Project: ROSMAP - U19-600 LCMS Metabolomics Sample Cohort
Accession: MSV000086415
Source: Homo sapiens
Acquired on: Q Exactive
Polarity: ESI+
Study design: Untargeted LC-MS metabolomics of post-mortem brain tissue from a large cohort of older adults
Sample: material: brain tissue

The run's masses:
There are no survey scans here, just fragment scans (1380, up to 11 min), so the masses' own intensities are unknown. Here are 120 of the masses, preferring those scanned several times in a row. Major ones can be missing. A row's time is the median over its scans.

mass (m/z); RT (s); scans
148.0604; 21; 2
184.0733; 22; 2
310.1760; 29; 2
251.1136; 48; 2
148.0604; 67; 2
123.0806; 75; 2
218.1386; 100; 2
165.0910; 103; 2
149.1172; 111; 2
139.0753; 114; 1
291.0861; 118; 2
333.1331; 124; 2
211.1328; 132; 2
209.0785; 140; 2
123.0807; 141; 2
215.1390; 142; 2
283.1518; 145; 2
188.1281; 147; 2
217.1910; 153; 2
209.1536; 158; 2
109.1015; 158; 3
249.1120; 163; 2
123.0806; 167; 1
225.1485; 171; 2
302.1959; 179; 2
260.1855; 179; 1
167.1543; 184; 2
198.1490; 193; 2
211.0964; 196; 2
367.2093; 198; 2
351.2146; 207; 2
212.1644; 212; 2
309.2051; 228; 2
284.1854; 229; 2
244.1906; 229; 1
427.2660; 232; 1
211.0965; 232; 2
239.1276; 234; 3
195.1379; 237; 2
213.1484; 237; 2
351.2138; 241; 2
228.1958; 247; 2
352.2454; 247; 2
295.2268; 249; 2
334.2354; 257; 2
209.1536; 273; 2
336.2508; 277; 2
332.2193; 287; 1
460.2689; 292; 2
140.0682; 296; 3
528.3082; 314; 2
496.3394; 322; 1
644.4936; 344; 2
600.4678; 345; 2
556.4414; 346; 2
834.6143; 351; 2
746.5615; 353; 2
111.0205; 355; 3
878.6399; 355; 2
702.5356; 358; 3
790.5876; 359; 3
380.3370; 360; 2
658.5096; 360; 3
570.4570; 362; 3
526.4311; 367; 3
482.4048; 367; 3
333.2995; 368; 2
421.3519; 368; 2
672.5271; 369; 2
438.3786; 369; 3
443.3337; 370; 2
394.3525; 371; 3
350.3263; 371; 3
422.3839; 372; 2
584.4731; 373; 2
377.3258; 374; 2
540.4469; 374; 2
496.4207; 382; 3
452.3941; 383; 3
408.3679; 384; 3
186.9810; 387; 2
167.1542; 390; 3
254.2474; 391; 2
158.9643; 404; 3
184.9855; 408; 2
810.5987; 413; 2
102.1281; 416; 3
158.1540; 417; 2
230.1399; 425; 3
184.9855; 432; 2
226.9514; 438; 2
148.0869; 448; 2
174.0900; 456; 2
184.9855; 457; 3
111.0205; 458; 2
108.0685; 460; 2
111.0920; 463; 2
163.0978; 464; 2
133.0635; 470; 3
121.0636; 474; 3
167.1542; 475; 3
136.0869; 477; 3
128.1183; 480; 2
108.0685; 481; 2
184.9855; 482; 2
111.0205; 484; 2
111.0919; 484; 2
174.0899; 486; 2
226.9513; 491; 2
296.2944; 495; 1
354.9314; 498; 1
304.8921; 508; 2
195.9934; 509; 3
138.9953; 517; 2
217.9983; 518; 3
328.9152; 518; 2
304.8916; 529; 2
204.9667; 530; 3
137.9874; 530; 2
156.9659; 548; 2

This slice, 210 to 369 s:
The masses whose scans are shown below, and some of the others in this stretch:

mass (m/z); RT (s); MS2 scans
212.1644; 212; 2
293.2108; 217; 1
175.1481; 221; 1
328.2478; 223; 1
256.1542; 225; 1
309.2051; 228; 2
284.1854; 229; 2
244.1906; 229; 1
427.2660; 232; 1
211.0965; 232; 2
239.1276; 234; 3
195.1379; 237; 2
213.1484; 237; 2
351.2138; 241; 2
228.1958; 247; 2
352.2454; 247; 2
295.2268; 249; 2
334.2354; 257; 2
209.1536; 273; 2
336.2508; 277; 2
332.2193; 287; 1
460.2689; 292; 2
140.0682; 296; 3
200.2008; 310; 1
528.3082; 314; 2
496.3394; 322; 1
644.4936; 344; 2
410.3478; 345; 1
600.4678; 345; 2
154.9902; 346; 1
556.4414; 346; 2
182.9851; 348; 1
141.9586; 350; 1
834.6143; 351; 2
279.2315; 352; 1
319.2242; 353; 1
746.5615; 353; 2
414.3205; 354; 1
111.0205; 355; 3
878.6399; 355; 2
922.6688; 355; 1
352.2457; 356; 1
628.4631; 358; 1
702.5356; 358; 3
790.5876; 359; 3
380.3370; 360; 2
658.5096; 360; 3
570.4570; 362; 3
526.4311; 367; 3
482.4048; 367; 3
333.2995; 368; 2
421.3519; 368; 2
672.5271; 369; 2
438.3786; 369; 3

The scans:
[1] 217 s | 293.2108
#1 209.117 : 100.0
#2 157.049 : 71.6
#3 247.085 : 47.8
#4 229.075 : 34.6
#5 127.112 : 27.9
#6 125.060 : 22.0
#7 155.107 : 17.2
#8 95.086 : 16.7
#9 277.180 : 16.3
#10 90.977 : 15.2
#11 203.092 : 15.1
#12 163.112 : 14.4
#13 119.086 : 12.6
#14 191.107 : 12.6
Fragments: 209.117 C12H17O3+, 127.112 C8H15O+. The ion is C18H29O3+. Estimated probability 1.00.

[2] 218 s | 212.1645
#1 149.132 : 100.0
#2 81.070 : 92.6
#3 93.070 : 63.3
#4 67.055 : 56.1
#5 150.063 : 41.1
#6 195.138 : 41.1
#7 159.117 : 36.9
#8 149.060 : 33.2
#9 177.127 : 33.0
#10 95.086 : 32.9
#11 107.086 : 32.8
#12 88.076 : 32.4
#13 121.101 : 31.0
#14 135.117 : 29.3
The ion is C12H22NO2+. Estimated probability 1.00.

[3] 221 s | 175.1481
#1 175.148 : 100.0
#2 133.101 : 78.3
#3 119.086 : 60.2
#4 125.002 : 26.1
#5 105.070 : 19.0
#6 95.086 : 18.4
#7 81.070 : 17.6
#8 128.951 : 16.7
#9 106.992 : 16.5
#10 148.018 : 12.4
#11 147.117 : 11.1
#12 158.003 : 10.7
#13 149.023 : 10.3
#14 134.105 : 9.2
The ion is C13H19+. Estimated probability 1.00.

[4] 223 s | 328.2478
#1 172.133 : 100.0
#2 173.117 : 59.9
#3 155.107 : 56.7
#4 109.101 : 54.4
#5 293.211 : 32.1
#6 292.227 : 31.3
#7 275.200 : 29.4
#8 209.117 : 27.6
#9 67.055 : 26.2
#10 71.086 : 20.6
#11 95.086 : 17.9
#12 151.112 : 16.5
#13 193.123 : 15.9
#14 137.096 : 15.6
Assigned product ions: 293.211 C18H29O3+, 292.227 C18H30NO2+, 173.117 C9H17O3+, 172.133 C9H18NO2+, 155.107 C9H15O2+, 109.101 C8H13+. The ion is C18H34NO4+. Estimated probability 1.00.

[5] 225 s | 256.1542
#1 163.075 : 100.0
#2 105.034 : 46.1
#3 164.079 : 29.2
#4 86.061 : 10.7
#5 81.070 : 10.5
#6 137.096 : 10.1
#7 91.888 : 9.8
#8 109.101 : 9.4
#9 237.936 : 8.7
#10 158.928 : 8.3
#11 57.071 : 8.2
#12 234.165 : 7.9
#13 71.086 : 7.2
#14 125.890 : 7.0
Assigned product ions: 163.075 C10H11O2+, 137.096 C9H13O+, 105.034 C7H5O+, 81.070 C6H9+. Likely formula C13H18O4 ([M+NH4]+, ion C13H22NO4+). Estimated probability 0.93.
Possible structures for C13H18O4 [M+NH4]+ (probability): 1-(1-hydroxypropan-2-yloxy)propan-2-yl benzoate, CC(CO)OCC(C)OC(=O)c1ccccc1, p=0.13; 1-(2-hydroxypropoxy)propan-2-yl benzoate, CC(O)COCC(C)OC(=O)c1ccccc1, p=0.10; 2-(2-hydroxypropoxy)propyl benzoate, CC(O)COC(C)COC(=O)c1ccccc1, p=0.08; 2-(1-hydroxypropan-2-yloxy)propyl benzoate, CC(CO)OC(C)COC(=O)c1ccccc1, p=0.05; none of these, p=0.64

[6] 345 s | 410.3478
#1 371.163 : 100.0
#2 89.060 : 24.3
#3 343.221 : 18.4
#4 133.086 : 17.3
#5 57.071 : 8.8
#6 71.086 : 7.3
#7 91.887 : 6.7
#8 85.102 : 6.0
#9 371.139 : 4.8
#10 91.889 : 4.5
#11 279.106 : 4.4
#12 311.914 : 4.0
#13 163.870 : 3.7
Peaks explained: 85.102 C6H13+, 71.086 C5H11+, 57.071 C4H9+. Likely formula C21H44O6 ([M+NH4]+, ion C21H48NO6+). Much of the strong signal is not assigned to this ion.

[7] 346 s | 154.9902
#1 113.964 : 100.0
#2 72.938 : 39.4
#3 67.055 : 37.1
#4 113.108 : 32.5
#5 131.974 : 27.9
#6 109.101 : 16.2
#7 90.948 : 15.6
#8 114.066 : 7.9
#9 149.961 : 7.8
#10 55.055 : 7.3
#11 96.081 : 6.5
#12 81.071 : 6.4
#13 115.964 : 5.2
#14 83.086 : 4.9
Reads as iron adduct ion (FeC4H7N2O+). Estimated probability 0.94.

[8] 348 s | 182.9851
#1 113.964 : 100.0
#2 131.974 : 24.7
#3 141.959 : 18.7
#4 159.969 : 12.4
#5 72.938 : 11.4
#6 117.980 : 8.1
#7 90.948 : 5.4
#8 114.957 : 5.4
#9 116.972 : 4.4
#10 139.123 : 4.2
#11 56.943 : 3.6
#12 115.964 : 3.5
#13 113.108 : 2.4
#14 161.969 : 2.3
Reads as inorganic or metal-containing ion. Estimated probability 0.80.

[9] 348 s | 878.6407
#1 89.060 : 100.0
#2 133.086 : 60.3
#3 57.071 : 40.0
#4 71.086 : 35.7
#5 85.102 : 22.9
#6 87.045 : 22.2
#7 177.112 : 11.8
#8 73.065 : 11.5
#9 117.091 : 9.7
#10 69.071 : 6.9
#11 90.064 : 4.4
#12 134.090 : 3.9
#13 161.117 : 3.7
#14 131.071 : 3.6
Fragments: 133.086 C6H13O3+, 89.060 C4H9O2+, 71.086 C5H11+, 57.071 C4H9+. Tentatively CCCCCCCCCCCCCOCCOCCOCCOCCOCCOCCOCCOCCOCCOCCOCCOCCOCCOCCOCCO or a related isomer (C43H88O16, [M+NH4]+). Estimated probability 0.51.
Possible structures for C43H88O16 [M+NH4]+ (probability): CCCCCCCCCCCCCOCCOCCOCCOCCOCCOCCOCCOCCOCCOCCOCCOCCOCCOCCOCCO, p=0.28; CC(C)CCCCCCCCCCOCCOCCOCCOCCOCCOCCOCCOCCOCCOCCOCCOCCOCCOCCOCCO, p=0.07; none of these, p=0.65

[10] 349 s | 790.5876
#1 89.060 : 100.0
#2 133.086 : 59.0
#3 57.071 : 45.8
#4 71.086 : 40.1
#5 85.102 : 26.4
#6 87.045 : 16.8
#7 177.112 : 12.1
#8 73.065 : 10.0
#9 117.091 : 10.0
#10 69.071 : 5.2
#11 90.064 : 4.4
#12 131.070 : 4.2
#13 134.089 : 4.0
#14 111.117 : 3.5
Likely formula C39H80O14 ([M+NH4]+, ion C39H84NO14+). Estimated probability 0.90. Class: Organooxygen compounds.
Possible structures for C39H80O14 [M+NH4]+ (probability): CCCCCCCCCCCCCOCCOCCOCCOCCOCCOCCOCCOCCOCCOCCOCCOCCOCCO, p=0.26; CC(C)CCCCCCCCCCOCCOCCOCCOCCOCCOCCOCCOCCOCCOCCOCCOCCOCCO, p=0.05; none of these, p=0.69

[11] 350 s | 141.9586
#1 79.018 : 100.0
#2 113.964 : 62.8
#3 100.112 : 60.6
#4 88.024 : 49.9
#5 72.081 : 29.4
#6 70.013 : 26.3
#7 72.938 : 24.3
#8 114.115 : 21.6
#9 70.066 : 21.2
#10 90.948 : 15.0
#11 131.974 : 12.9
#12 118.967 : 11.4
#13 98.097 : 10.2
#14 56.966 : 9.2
Reads as inorganic or metal-containing ion. This scan alone may not settle the call. Estimated probability 0.78.

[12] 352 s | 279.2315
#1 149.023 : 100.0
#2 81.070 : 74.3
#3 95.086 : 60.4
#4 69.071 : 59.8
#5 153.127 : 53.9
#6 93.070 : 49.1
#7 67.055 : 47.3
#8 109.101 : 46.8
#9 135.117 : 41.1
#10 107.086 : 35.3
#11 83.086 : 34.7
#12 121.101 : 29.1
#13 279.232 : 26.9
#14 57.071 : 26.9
The ion is C18H31O2+. Estimated probability 1.00.

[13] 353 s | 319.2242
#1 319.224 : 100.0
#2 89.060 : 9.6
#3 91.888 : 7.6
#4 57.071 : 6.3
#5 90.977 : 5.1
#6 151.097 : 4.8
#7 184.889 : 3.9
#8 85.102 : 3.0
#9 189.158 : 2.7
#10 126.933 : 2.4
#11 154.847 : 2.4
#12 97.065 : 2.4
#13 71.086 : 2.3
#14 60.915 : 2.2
The ion is C18H32NaO3+. This ion alone may not settle the call.

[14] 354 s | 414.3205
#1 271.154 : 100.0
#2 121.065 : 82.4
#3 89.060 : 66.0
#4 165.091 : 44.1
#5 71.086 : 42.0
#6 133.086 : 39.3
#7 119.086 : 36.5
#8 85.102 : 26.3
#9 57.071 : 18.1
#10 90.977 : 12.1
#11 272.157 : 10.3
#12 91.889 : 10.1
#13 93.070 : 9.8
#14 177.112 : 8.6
Tentatively nonoxynol 4, CCCCCCCCCc1ccc(OCCOCCOCCOCCO)cc1 or a related isomer (C23H40O5, [M+NH4]+). Estimated probability 0.51.

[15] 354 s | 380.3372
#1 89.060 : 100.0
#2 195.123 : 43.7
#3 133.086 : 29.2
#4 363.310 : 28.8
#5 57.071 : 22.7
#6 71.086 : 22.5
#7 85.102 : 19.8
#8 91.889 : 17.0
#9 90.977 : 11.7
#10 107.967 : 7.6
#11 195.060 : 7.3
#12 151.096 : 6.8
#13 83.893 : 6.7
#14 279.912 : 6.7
[M+NH4]+ of C20H42O5; probably 3,6,9,12-Tetraoxatetracosan-1-ol, CCCCCCCCCCCCOCCOCCOCCOCCO or a near isomer. Estimated probability 0.82. Class: Organooxygen compounds.

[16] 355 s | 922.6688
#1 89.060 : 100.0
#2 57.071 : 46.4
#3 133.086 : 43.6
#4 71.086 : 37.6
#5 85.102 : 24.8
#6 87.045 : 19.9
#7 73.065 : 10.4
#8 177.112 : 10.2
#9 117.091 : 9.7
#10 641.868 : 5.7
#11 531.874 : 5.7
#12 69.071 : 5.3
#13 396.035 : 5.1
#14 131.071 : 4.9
Tentatively CCCCCCCCCCCCCOCCOCCOCCOCCOCCOCCOCCOCCOCCOCCOCCOCCOCCOCCOCCOCCO or a related isomer (C45H92O17, [M+NH4]+). Estimated probability 0.51.
Possible structures for C45H92O17 [M+NH4]+ (probability): CCCCCCCCCCCCCOCCOCCOCCOCCOCCOCCOCCOCCOCCOCCOCCOCCOCCOCCOCCOCCO, p=0.33; CC(C)CCCCCCCCCCOCCOCCOCCOCCOCCOCCOCCOCCOCCOCCOCCOCCOCCOCCOCCOCCO, p=0.09; none of these, p=0.58

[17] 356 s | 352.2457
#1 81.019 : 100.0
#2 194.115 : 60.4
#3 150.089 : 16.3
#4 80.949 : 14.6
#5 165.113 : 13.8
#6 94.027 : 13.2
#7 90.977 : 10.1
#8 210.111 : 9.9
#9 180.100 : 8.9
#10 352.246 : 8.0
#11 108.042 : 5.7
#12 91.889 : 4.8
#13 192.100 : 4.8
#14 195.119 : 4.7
Assigned product ions: 210.111 C9H17NNaO3+, 194.115 C9H17NNaO2+, 180.100 C8H15NNaO2+, 165.113 C7H17O4+, 150.089 C7H13NNaO+, 94.027 C3H5NNaO+. Likely formula C18H35NO4 ([M+Na]+, ion C18H35NNaO4+). Estimated probability 0.74.
Possible structures for C18H35NO4 [M+Na]+ (probability): CCCCCCCCC1OOC(CCCCCCCC(N)=O)O1 (in silico), p=0.19; none of these, p=0.81

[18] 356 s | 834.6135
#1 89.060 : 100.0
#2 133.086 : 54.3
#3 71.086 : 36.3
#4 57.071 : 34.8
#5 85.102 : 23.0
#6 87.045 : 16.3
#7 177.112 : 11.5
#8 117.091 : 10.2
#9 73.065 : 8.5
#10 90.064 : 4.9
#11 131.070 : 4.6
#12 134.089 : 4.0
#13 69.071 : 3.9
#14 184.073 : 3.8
Likely formula C41H84O15 ([M+NH4]+, ion C41H88NO15+). Estimated probability 0.83. Class: Organooxygen compounds.
Possible structures for C41H84O15 [M+NH4]+ (probability): CCCCCCCCCCCCCOCCOCCOCCOCCOCCOCCOCCOCCOCCOCCOCCOCCOCCOCCO, p=0.28; CC(C)CCCCCCCCCCOCCOCCOCCOCCOCCOCCOCCOCCOCCOCCOCCOCCOCCOCCO, p=0.06; none of these, p=0.66

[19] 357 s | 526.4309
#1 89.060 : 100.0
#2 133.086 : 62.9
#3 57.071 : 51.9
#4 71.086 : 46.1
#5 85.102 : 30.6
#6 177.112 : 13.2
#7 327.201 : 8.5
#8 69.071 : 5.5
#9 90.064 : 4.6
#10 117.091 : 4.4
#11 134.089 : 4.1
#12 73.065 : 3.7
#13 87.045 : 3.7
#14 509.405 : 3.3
Fragments: 85.102 C6H13+, 71.086 C5H11+, 57.071 C4H9+. Tentatively CCCCCCCCCCCCCOCCOCCOCCOCCOCCOCCOCCO or a related isomer (C27H56O8, [M+NH4]+). Estimated probability 0.69.

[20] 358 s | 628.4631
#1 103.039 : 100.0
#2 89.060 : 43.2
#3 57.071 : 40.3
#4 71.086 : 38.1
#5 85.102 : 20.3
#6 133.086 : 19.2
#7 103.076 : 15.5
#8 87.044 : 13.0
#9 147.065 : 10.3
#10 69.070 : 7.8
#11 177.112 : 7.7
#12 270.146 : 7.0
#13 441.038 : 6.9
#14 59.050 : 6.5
Tentatively CCCCCCCCCCCCCOCCOCCOCCOCCOCCOCCOCCOCCOCC(=O)O or a related isomer (C31H62O11, [M+NH4]+). Estimated probability 0.57.

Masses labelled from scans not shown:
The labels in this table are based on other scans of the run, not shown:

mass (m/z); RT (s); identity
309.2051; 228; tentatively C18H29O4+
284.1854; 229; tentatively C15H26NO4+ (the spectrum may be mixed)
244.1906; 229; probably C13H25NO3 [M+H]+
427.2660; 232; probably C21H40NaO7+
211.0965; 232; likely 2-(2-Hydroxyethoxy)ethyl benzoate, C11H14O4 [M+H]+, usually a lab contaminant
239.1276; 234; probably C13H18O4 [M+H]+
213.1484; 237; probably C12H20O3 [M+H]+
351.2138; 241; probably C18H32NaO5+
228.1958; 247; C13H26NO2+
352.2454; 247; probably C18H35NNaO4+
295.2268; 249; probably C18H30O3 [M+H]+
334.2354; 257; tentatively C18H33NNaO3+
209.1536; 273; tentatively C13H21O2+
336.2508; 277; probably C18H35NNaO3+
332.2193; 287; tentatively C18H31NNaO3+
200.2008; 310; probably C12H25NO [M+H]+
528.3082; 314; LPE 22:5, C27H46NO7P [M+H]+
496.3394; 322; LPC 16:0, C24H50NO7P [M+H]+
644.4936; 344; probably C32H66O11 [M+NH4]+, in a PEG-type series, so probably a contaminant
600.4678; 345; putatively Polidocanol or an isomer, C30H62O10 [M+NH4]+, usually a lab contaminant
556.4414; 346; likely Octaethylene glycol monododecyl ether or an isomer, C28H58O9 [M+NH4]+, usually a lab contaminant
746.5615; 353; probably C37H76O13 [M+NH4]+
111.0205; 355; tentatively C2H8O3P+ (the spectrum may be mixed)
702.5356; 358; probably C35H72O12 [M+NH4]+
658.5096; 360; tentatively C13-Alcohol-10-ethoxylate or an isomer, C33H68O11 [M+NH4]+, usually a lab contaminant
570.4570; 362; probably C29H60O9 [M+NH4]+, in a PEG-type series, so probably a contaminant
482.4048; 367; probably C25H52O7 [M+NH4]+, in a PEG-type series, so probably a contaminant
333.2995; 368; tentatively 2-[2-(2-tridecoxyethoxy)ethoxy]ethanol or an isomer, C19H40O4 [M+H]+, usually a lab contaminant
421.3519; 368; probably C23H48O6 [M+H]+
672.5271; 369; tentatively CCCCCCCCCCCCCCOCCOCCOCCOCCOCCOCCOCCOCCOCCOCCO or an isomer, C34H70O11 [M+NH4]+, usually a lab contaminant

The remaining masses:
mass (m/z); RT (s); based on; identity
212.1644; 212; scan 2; C12H22NO2+
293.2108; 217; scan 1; C18H29O3+
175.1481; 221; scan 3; C13H19+
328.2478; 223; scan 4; C18H34NO4+
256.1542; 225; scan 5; probably C13H18O4 [M+NH4]+
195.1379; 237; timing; probably [M+H-H2O]+ of the molecule that gives 213.1484 (C12H20O3)
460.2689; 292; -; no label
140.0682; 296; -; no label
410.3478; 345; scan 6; probably C21H44O6 [M+NH4]+ (the spectrum may be mixed)
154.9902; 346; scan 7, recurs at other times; probably an iron adduct ion (perhaps background, or a peak's tail)
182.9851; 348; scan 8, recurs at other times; probably an inorganic or metal-containing ion (perhaps background, or a peak's tail)
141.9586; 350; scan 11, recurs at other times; probably an inorganic or metal-containing ion (perhaps background, or a peak's tail)
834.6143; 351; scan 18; probably C41H84O15 [M+NH4]+
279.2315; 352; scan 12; C18H31O2+
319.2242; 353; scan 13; probably C18H32NaO3+
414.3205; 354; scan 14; tentatively nonoxynol 4 or an isomer, C23H40O5 [M+NH4]+, usually a lab contaminant
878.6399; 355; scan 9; tentatively CCCCCCCCCCCCCOCCOCCOCCOCCOCCOCCOCCOCCOCCOCCOCCOCCOCCOCCOCCO or an isomer, C43H88O16 [M+NH4]+, usually a lab contaminant
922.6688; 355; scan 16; tentatively CCCCCCCCCCCCCOCCOCCOCCOCCOCCOCCOCCOCCOCCOCCOCCOCCOCCOCCOCCOCCO or an isomer, C45H92O17 [M+NH4]+, usually a lab contaminant
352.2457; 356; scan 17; probably C18H35NO4 [M+Na]+
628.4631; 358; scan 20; tentatively CCCCCCCCCCCCCOCCOCCOCCOCCOCCOCCOCCOCCOCC(=O)O or an isomer, C31H62O11 [M+NH4]+, usually a lab contaminant
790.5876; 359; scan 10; probably C39H80O14 [M+NH4]+
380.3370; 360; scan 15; likely 3,6,9,12-Tetraoxatetracosan-1-ol or an isomer, C20H42O5 [M+NH4]+, usually a lab contaminant
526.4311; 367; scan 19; tentatively CCCCCCCCCCCCCOCCOCCOCCOCCOCCOCCOCCO or an isomer, C27H56O8 [M+NH4]+, usually a lab contaminant
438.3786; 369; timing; probably [M+NH4]+ of the molecule that gives 421.3519 (C23H48O6)

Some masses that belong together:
- At 237 s, 2 masses probably come from one molecule, C12H20O3: 213.1484 [M+H]+ and 195.1379 [M+H-H2O]+.
- At 368 s, 2 masses probably come from one molecule, C23H48O6: 421.3519 [M+H]+ and 438.3786 [M+NH4]+.